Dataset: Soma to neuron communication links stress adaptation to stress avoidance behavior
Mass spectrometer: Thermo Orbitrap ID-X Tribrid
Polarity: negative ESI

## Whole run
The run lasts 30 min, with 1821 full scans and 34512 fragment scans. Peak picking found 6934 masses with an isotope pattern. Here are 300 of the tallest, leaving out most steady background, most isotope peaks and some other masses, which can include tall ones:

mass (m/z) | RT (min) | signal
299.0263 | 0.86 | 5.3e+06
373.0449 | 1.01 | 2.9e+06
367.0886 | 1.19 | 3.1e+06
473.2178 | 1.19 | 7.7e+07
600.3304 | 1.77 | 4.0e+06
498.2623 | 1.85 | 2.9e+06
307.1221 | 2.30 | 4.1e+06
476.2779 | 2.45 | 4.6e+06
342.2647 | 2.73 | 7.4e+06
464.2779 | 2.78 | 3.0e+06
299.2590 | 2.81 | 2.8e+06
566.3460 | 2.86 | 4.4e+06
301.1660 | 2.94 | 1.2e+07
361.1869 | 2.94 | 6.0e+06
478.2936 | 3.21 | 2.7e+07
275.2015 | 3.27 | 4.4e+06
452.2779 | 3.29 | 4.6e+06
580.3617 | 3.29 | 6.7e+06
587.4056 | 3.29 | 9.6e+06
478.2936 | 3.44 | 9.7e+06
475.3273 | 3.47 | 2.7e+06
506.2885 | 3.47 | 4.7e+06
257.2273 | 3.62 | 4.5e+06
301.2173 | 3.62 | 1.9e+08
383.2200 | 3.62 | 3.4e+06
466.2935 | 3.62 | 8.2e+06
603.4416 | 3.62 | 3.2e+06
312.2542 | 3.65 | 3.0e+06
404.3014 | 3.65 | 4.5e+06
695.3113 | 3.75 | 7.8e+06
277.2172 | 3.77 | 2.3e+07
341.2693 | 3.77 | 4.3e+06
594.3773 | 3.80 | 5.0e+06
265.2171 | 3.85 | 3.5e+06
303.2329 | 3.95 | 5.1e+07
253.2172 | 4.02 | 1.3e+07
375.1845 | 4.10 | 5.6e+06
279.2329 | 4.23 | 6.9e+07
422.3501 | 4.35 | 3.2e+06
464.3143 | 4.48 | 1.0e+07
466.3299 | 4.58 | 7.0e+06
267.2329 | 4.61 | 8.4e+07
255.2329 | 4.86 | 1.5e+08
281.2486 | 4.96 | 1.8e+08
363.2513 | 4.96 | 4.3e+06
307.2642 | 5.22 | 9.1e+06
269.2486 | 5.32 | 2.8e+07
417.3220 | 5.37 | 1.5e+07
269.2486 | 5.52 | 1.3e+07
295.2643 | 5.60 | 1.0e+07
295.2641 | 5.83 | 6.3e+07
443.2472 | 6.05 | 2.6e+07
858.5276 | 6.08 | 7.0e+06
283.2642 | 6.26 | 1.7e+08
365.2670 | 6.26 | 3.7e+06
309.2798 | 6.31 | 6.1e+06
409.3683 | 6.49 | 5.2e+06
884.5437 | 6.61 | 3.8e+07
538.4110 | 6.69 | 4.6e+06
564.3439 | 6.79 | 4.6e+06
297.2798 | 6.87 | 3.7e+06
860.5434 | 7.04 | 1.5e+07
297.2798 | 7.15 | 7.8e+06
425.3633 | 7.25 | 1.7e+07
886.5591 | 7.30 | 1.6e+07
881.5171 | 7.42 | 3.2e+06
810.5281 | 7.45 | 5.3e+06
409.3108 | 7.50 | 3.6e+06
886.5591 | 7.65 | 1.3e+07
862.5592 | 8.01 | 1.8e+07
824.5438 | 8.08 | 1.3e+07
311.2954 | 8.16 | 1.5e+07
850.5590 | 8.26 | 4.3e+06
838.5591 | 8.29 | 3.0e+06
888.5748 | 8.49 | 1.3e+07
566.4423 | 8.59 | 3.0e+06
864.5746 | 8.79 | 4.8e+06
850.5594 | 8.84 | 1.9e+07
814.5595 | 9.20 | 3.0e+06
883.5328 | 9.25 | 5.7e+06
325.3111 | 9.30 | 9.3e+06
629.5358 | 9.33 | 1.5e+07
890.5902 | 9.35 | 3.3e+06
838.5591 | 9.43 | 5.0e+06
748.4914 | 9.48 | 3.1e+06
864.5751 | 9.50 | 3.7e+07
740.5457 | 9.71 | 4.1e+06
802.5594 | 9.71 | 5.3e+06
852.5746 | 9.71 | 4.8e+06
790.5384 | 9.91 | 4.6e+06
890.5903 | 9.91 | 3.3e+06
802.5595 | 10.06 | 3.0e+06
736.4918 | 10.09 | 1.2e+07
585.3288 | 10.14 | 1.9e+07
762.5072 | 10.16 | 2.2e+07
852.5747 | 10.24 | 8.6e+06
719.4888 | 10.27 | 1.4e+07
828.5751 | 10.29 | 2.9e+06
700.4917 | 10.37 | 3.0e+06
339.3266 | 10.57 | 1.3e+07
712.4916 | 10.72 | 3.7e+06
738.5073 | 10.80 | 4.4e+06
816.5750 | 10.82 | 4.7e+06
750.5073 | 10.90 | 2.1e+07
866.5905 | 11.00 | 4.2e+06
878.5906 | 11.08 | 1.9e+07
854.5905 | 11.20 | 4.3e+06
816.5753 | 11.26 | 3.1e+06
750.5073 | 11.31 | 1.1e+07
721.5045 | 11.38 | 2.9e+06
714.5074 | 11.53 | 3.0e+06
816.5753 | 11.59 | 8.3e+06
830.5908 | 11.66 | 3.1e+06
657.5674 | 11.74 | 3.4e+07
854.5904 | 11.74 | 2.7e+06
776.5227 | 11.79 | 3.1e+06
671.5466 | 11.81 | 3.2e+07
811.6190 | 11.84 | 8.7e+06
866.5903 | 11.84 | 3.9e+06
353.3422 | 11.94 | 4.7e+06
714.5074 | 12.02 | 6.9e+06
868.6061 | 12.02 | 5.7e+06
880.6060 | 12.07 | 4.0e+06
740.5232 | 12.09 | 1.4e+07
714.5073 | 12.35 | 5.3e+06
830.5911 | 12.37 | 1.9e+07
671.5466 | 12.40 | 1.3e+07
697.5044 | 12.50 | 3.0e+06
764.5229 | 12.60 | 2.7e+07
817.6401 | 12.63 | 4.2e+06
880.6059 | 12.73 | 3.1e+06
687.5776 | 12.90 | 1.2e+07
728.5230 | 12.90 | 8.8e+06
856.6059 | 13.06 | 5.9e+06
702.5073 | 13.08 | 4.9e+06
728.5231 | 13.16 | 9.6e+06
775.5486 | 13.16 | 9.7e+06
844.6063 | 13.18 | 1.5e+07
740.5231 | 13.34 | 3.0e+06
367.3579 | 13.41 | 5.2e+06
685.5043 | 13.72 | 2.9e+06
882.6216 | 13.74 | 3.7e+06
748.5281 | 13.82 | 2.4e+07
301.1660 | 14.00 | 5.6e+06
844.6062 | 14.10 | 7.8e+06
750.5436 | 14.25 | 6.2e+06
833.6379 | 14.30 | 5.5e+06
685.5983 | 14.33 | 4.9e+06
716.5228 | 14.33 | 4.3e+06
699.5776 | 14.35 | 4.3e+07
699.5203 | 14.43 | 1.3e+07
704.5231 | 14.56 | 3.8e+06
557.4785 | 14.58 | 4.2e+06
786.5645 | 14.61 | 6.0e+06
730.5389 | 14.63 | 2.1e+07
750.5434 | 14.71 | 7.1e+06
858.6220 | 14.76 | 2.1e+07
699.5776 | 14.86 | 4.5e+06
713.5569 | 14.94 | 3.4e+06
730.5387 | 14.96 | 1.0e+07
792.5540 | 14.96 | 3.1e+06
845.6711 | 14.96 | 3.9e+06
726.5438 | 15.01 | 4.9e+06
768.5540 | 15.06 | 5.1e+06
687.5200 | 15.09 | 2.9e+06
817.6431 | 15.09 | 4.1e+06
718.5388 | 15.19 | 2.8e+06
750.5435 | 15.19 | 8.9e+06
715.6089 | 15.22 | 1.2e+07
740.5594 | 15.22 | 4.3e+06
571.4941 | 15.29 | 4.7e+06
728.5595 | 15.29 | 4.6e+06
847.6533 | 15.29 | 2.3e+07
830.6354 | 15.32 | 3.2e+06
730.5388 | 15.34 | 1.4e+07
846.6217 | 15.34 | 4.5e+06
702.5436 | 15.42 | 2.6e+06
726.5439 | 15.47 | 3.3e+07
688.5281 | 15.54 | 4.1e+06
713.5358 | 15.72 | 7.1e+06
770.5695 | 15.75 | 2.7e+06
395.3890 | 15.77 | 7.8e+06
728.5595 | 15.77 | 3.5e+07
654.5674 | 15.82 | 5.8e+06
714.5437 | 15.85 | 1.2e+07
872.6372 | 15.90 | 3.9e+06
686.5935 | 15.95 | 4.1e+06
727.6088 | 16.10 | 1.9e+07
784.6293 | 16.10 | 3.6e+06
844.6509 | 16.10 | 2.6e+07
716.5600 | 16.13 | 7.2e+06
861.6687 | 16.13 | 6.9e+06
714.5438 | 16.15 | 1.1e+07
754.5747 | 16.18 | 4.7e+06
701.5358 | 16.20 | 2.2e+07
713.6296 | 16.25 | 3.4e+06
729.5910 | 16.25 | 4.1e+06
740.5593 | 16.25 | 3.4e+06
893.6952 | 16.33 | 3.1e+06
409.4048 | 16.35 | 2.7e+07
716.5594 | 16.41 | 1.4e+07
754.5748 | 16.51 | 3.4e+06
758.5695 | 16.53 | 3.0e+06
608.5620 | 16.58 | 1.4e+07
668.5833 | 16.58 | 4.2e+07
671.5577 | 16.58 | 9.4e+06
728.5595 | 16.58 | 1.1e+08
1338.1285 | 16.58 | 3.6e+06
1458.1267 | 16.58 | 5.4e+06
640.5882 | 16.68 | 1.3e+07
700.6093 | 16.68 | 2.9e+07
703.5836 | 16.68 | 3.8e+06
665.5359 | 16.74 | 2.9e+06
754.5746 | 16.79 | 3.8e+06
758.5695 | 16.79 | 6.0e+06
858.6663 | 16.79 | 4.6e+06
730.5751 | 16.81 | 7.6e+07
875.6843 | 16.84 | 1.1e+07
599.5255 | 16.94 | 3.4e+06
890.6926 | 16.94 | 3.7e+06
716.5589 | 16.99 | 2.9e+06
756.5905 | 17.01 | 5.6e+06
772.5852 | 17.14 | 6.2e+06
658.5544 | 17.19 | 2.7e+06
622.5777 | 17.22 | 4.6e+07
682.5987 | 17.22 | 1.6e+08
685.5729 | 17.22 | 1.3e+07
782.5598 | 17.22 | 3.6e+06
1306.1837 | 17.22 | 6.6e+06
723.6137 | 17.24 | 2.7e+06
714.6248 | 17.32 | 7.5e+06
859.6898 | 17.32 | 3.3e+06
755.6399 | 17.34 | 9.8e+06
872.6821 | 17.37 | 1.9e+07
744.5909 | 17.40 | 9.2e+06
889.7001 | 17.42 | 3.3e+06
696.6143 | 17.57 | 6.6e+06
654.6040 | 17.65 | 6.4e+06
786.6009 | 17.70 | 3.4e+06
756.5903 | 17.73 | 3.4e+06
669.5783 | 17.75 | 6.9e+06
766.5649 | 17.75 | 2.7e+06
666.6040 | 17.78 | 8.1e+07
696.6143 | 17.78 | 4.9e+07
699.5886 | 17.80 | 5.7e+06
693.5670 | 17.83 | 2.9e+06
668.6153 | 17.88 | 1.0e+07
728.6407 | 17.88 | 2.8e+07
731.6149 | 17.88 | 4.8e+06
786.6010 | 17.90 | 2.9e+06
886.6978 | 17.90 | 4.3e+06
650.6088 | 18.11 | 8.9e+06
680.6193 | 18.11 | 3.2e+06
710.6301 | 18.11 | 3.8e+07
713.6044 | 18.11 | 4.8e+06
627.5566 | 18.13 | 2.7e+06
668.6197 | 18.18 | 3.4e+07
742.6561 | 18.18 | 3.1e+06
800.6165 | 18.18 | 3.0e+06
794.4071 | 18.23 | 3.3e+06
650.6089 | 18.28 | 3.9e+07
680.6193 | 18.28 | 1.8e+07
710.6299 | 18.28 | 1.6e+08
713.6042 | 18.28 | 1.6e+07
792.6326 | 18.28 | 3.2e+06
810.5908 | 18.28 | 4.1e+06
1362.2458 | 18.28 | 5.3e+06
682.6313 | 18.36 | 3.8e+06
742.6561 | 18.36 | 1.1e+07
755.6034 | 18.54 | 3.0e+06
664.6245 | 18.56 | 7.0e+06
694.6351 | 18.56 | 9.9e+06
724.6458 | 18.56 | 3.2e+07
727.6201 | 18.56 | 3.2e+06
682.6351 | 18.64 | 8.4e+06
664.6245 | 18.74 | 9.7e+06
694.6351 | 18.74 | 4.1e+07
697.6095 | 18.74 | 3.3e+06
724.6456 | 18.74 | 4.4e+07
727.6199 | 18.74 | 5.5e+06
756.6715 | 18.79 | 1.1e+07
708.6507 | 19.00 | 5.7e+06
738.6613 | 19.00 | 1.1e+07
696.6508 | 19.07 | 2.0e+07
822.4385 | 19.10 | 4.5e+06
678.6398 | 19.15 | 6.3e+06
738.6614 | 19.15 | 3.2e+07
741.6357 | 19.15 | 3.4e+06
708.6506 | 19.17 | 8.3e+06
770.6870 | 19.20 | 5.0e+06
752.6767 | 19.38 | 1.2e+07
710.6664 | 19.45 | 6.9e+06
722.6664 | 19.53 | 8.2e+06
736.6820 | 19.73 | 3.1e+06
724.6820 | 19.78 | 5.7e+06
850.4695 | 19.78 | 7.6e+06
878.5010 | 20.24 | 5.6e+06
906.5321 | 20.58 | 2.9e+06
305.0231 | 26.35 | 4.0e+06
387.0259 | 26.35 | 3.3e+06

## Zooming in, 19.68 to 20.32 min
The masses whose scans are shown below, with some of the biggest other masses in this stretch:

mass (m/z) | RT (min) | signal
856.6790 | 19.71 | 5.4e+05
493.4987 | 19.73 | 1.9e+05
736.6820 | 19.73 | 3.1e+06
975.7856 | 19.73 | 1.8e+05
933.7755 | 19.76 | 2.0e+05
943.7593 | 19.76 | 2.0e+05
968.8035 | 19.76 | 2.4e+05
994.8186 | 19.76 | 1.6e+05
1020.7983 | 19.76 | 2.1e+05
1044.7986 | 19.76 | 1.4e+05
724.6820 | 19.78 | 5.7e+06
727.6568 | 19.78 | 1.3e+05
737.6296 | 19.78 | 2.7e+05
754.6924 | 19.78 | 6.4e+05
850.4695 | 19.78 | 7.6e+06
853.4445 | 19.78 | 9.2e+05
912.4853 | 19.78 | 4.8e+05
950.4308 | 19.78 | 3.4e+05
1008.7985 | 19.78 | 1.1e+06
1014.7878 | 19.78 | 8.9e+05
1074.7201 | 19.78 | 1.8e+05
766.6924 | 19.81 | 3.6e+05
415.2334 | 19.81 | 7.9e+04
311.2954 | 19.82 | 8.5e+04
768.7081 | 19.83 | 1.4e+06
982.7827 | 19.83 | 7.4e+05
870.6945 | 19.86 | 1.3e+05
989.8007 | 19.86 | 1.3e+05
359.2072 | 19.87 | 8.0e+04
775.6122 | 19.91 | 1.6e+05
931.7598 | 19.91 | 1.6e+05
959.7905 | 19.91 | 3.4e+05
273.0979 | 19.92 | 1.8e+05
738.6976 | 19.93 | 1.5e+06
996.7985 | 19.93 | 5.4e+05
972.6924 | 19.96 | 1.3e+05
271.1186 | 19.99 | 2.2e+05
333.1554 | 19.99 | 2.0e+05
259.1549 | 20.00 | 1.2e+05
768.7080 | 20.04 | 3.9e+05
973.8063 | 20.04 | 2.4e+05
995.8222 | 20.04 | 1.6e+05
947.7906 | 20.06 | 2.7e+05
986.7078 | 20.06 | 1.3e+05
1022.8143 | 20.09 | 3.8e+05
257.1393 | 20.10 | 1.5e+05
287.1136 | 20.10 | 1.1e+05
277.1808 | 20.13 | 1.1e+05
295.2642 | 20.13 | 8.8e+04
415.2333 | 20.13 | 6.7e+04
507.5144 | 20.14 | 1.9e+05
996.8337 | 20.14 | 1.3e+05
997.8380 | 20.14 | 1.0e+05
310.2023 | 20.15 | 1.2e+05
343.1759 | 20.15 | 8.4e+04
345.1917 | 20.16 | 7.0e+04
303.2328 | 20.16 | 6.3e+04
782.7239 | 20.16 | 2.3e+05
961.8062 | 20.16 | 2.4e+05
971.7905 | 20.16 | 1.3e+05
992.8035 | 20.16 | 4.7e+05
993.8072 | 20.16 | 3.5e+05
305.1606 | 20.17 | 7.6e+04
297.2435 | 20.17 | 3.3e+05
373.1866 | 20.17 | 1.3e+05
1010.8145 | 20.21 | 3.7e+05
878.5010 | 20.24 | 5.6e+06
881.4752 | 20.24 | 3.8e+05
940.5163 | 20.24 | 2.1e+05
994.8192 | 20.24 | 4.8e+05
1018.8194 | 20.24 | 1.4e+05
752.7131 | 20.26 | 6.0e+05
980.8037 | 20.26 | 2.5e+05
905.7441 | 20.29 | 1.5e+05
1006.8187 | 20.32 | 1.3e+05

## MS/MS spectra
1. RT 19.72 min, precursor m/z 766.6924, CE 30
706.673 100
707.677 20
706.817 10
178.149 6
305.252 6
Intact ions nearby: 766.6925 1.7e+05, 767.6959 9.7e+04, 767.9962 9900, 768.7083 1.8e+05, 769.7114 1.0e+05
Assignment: Composition C47H92NO6-; not identified further.
Fragment ions:
  m/z 706.673 C45H88NO4- (loss of C2H4O2)

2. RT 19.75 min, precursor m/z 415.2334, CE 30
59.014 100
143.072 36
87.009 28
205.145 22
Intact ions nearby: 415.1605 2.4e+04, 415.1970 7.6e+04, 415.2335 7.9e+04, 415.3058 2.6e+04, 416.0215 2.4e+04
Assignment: Composition C21H35O8-; not identified further.
Fragment ions:
  m/z 59.014 C2H3O2-
  m/z 87.009 C3H3O3-
  m/z 143.072 C7H11O3-
  m/z 205.145 C10H21O4-

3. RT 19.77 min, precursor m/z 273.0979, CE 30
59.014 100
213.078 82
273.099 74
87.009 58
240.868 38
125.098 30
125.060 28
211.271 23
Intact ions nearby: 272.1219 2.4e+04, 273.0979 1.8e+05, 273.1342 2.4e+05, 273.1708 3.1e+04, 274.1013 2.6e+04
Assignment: Composition C12H17O7-; not identified further.
Fragment ions:
  m/z 59.014 C2H3O2-
  m/z 87.009 C3H3O3-
  m/z 125.060 C7H9O2-
  m/z 125.098 C8H13O-
  m/z 273.099 C12H17O7- (precursor)

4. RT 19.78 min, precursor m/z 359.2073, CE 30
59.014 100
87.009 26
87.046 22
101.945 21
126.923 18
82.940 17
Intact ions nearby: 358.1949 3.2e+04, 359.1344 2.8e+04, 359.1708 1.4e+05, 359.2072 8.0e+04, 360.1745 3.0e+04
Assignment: Composition C18H31O7-; not identified further.
Fragment ions:
  m/z 59.014 C2H3O2-
  m/z 87.009 C3H3O3-
  m/z 87.046 C4H7O2-

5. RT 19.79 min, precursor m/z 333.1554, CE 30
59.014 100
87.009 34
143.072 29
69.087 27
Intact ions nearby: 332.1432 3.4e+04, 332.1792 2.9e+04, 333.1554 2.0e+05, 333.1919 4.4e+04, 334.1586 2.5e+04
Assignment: Composition C15H25O8-; not identified further.
Fragment ions:
  m/z 59.014 C2H3O2-
  m/z 87.009 C3H3O3-
  m/z 143.072 C7H11O3-

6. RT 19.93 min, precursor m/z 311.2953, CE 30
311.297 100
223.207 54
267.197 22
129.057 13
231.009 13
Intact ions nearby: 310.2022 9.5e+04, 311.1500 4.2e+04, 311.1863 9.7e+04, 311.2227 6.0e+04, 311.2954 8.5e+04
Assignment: Composition C20H39O2-; not identified further.
Fragment ions:
  m/z 223.207 C15H27O- (loss of C5H12O)
  m/z 311.297 C20H39O2- (precursor)

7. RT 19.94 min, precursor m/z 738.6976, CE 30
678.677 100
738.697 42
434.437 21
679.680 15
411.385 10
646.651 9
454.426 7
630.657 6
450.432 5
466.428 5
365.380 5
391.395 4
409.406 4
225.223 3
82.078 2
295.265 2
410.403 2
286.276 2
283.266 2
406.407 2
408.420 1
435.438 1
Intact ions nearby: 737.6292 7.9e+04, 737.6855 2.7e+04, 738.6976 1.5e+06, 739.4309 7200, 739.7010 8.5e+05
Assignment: Composition C46H92NO5-; not identified further.
Fragment ions:
  m/z 365.380 C25H49O-
  m/z 391.395 C27H51O-
  m/z 411.385 C26H51O3-
  m/z 434.437 C29H56NO-
  m/z 450.432 C29H56NO2-
  m/z 454.426 C28H56NO3-
  m/z 630.657 C43H84NO-
  m/z 646.651 C43H84NO2- (loss of C3H8O3)
  m/z 678.677 C44H88NO3- (loss of C2H4O2)
  m/z 738.697 C46H92NO5- (precursor)

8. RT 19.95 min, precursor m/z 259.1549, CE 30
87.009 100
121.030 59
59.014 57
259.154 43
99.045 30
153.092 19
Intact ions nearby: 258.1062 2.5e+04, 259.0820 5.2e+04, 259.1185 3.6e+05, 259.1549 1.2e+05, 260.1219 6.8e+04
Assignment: Composition C13H23O5-; not identified further.
Fragment ions:
  m/z 59.014 C2H3O2-
  m/z 87.009 C3H3O3-
  m/z 99.045 C5H7O2-
  m/z 121.030 C7H5O2-
  m/z 153.092 C9H13O2-
  m/z 259.154 C13H23O5- (precursor)

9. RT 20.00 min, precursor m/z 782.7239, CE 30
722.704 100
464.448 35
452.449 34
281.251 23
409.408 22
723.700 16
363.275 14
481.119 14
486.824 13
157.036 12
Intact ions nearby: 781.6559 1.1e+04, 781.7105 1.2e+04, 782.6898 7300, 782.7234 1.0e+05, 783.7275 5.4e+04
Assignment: Lipid Cer 46:0;O3 (C46H93NO4, [M+CH3COO]-); chains and positions are not fixed.
Fragment ions:
  m/z 363.275 C19H39O6-
  m/z 464.448 C30H58NO2-
  m/z 722.704 C46H92NO4- (loss of C2H4O2)

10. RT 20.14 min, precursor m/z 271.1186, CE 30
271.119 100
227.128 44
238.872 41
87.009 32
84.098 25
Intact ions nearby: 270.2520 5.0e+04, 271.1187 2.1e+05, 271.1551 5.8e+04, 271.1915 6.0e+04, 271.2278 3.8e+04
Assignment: Tentative composition C13H19O6-. This scan alone may not settle the call.
Fragment ions:
  m/z 87.009 C3H3O3-
  m/z 227.128 C12H19O4- (loss of CO2)
  m/z 271.119 C13H19O6- (precursor)

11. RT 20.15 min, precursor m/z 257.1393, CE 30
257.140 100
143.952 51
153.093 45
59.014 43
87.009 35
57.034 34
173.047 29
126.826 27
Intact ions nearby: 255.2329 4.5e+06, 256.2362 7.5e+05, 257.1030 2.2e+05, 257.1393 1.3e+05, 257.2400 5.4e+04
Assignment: Tentative composition C13H21O5-. The spectrum may be mixed.
Fragment ions:
  m/z 57.034 C3H5O-
  m/z 59.014 C2H3O2-
  m/z 87.009 C3H3O3-
  m/z 153.093 C9H13O2-
  m/z 257.140 C13H21O5- (precursor)

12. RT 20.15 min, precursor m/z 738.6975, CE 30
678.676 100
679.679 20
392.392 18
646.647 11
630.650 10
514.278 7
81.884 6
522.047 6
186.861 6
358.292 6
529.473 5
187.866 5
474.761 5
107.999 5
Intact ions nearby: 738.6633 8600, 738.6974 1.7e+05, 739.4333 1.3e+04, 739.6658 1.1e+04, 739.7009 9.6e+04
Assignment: Composition C46H92NO5-; not identified further. Likely class: Sphingolipids. This scan alone may not settle the call.
Fragment ions:
  m/z 678.676 C44H88NO3- (loss of C2H4O2)

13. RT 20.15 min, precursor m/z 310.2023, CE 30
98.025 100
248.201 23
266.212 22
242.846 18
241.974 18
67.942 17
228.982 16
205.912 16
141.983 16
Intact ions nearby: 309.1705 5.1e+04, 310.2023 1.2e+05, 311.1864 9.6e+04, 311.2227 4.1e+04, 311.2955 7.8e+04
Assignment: Ion C17H28NO4-, likely [M-H]- of C17H29NO4; structure open. This scan alone may not settle the call.
Fragment ions:
  m/z 98.025 C4H4NO2-
  m/z 248.201 C16H26NO- (loss of CH2O3)
  m/z 266.212 C16H28NO2- (loss of CO2)

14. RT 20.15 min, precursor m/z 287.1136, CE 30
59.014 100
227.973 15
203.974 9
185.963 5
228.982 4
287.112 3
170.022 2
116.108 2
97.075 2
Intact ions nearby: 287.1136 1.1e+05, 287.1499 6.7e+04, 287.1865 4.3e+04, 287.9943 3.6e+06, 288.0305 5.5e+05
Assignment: Tentative composition C13H19O7-. The spectrum may be mixed.
Fragment ions:
  m/z 59.014 C2H3O2-
  m/z 287.112 C13H19O7- (precursor)

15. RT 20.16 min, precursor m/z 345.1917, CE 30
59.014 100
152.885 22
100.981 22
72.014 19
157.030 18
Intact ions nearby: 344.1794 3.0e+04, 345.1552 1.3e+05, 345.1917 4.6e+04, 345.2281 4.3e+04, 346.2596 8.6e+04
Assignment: Composition C17H29O7-; not identified further. This scan alone may not settle the call. The spectrum may be mixed.
Fragment ions:
  m/z 59.014 C2H3O2-

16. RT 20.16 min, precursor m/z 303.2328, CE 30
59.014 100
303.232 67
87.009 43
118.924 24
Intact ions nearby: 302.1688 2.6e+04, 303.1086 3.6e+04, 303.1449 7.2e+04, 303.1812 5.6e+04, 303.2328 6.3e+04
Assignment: Tentative composition C20H31O2-. The spectrum may be mixed.
Fragment ions:
  m/z 59.014 C2H3O2-
  m/z 303.232 C20H31O2- (precursor)

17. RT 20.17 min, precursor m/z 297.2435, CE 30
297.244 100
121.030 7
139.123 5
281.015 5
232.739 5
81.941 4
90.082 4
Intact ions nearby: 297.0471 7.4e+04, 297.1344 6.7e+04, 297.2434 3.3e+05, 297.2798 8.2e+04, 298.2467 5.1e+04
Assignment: Tentative composition C18H33O3-.

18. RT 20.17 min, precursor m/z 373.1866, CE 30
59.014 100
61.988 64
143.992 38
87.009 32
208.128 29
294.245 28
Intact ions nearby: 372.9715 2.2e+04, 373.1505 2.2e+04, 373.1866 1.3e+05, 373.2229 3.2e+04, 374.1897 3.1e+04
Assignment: Composition C18H29O8-; not identified further. This scan alone may not settle the call.
Fragment ions:
  m/z 59.014 C2H3O2-
  m/z 87.009 C3H3O3-

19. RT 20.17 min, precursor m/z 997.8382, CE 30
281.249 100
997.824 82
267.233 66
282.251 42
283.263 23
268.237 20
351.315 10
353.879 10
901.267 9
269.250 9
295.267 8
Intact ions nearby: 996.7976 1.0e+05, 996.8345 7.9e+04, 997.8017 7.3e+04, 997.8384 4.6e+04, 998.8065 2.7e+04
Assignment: Tentatively CCCCCCC=CCCCCCCCCCC(=O)OC(COCCCCCCCCCCCCCCCCCCCCCC)COP(=O)(O)OCCNC(=O)CCCCCCCCCCCCC or a related isomer (C59H116NO8P, [M-H]-). What was isolated is the M+1 isotope of that ion. The spectrum may be mixed.

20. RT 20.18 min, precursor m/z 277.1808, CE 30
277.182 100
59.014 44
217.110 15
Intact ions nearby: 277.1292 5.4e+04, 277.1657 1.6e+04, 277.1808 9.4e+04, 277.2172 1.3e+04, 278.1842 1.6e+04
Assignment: Composition C17H25O3-; not identified further. This scan alone may not settle the call. The spectrum may be mixed.
Fragment ions:
  m/z 59.014 C2H3O2-
  m/z 277.182 C17H25O3- (precursor)

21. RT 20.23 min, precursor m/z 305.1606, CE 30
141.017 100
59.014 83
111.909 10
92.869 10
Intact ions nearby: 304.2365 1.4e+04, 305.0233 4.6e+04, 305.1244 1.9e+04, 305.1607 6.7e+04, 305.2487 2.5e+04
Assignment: Composition C14H25O7-; not identified further. This ion alone may not settle the call. Some main peaks are unassigned, so the spectrum may be mixed. The spectrum may be mixed.

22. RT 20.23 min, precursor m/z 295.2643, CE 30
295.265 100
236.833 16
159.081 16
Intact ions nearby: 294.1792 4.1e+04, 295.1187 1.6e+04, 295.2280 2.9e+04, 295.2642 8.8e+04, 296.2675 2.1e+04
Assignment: Tentative composition C19H35O2-. May be an in-source fragment.

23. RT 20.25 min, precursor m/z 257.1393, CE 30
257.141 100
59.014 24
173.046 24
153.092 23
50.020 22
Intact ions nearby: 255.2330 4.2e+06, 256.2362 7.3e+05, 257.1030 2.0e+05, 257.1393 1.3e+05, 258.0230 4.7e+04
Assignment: Tentative composition C13H21O5-. The spectrum may be mixed.
Fragment ions:
  m/z 59.014 C2H3O2-
  m/z 153.092 C9H13O2-
  m/z 173.046 C7H9O5- (loss of C6H12)
  m/z 257.141 C13H21O5- (precursor)

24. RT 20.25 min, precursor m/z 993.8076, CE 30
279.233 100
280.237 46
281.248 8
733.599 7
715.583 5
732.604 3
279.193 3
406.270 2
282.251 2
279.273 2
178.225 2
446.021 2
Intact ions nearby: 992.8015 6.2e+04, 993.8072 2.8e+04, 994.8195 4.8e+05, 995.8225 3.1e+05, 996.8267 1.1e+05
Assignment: Tentatively CCCCCC=CCC=CCCCCCCCC(=O)OC(COC=CCCCCCCCCCCCCCCCCCCCC)COP(=O)(O)OCCNC(=O)CCCCCCCCCCCCC or a related isomer (C59H112NO8P, [M-H]-). What was isolated is the M+1 isotope of that ion.

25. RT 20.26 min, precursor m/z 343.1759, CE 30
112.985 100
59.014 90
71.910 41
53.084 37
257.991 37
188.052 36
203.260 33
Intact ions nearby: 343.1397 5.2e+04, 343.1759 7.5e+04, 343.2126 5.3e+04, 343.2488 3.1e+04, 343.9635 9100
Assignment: Tentative composition C17H27O7-. This scan alone may not settle the call. Some main peaks are unassigned, so the spectrum may be mixed. The spectrum may be mixed.

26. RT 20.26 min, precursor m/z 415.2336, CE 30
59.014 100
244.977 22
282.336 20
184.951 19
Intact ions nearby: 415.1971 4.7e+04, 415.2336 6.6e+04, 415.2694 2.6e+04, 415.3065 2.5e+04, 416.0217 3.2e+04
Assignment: Tentative composition C21H35O8-. The spectrum may be mixed.
Fragment ions:
  m/z 59.014 C2H3O2-

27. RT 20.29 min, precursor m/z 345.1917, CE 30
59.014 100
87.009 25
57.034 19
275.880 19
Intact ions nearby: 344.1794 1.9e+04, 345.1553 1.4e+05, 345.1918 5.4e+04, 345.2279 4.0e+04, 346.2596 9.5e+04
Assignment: Tentative composition C17H29O7-. The spectrum may be mixed.
Fragment ions:
  m/z 57.034 C3H5O-
  m/z 59.014 C2H3O2-
  m/z 87.009 C3H3O3-

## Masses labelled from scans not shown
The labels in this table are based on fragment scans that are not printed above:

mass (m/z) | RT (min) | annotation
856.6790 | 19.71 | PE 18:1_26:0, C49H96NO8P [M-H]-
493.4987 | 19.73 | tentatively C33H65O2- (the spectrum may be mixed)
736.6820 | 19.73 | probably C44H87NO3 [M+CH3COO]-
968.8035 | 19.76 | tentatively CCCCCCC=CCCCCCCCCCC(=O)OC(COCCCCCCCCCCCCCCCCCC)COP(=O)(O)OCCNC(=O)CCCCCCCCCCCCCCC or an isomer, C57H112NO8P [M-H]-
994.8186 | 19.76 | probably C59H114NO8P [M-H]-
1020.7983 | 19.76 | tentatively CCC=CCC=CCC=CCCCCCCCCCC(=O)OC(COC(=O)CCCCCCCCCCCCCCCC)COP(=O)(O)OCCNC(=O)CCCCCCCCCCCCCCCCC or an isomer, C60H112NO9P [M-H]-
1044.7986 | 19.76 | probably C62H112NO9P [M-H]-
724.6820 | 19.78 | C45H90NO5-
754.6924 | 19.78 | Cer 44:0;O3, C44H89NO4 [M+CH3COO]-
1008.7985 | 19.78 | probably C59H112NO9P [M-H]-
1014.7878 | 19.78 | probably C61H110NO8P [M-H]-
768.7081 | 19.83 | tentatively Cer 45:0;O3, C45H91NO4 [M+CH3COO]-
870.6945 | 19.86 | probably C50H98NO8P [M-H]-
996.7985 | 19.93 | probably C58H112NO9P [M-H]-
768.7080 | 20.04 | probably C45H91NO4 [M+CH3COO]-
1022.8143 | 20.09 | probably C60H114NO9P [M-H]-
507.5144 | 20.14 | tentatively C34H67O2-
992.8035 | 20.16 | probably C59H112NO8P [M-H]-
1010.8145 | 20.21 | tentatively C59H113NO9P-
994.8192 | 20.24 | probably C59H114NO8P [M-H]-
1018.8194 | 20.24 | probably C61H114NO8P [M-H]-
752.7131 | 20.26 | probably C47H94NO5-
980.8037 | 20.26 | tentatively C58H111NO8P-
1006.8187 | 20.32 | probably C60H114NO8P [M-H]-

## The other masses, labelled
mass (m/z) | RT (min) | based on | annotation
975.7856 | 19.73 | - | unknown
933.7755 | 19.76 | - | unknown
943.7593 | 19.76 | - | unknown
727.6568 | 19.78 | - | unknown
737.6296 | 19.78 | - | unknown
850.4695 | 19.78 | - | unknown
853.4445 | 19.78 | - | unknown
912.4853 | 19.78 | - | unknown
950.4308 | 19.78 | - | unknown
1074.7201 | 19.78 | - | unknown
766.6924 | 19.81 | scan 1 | C47H92NO6-
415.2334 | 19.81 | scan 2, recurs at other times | C21H35O8- (perhaps background, or a peak's tail)
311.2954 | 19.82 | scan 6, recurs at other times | C20H39O2- (perhaps background, or a peak's tail)
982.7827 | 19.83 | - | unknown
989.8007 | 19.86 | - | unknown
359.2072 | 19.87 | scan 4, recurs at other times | C18H31O7- (perhaps background, or a peak's tail)
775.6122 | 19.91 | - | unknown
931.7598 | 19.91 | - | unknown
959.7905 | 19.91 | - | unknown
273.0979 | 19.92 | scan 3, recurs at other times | C12H17O7- (perhaps background, or a peak's tail)
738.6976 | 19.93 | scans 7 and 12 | C46H92NO5-
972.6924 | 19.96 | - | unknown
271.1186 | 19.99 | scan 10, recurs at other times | tentatively C13H19O6- (perhaps background, or a peak's tail)
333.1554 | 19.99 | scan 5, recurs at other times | C15H25O8- (perhaps background, or a peak's tail)
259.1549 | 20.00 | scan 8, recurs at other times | C13H23O5- (perhaps background, or a peak's tail)
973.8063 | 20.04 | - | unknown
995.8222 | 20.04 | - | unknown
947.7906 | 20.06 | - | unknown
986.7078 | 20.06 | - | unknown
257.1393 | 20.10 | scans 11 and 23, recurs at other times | tentatively C13H21O5- (the spectrum may be mixed) (perhaps background, or a peak's tail)
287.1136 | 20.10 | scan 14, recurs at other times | tentatively C13H19O7- (the spectrum may be mixed) (perhaps background, or a peak's tail)
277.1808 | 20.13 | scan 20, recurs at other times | probably C17H25O3- (the spectrum may be mixed) (perhaps background, or a peak's tail)
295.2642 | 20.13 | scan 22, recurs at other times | tentatively C19H35O2- (perhaps background, or a peak's tail)
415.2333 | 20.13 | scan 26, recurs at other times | tentatively C21H35O8- (the spectrum may be mixed) (perhaps background, or a peak's tail)
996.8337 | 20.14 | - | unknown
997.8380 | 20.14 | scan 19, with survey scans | probably an isotope peak of 996.8337
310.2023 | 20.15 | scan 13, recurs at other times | probably C17H29NO4 [M-H]- (perhaps background, or a peak's tail)
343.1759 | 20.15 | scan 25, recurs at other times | tentatively C17H27O7- (the spectrum may be mixed) (perhaps background, or a peak's tail)
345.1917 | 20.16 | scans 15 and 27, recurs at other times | probably C17H29O7- (the spectrum may be mixed) (perhaps background, or a peak's tail)
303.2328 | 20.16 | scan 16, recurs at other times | tentatively C20H31O2- (the spectrum may be mixed) (perhaps background, or a peak's tail)
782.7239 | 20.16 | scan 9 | Cer 46:0;O3, C46H93NO4 [M+CH3COO]-
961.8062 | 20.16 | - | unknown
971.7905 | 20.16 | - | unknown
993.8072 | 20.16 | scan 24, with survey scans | probably an isotope peak of 992.8035
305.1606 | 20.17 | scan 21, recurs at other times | probably C14H25O7- (the spectrum may be mixed) (perhaps background, or a peak's tail)
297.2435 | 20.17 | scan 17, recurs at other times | tentatively C18H33O3- (perhaps background, or a peak's tail)
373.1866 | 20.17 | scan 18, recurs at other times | probably C18H29O8- (perhaps background, or a peak's tail)
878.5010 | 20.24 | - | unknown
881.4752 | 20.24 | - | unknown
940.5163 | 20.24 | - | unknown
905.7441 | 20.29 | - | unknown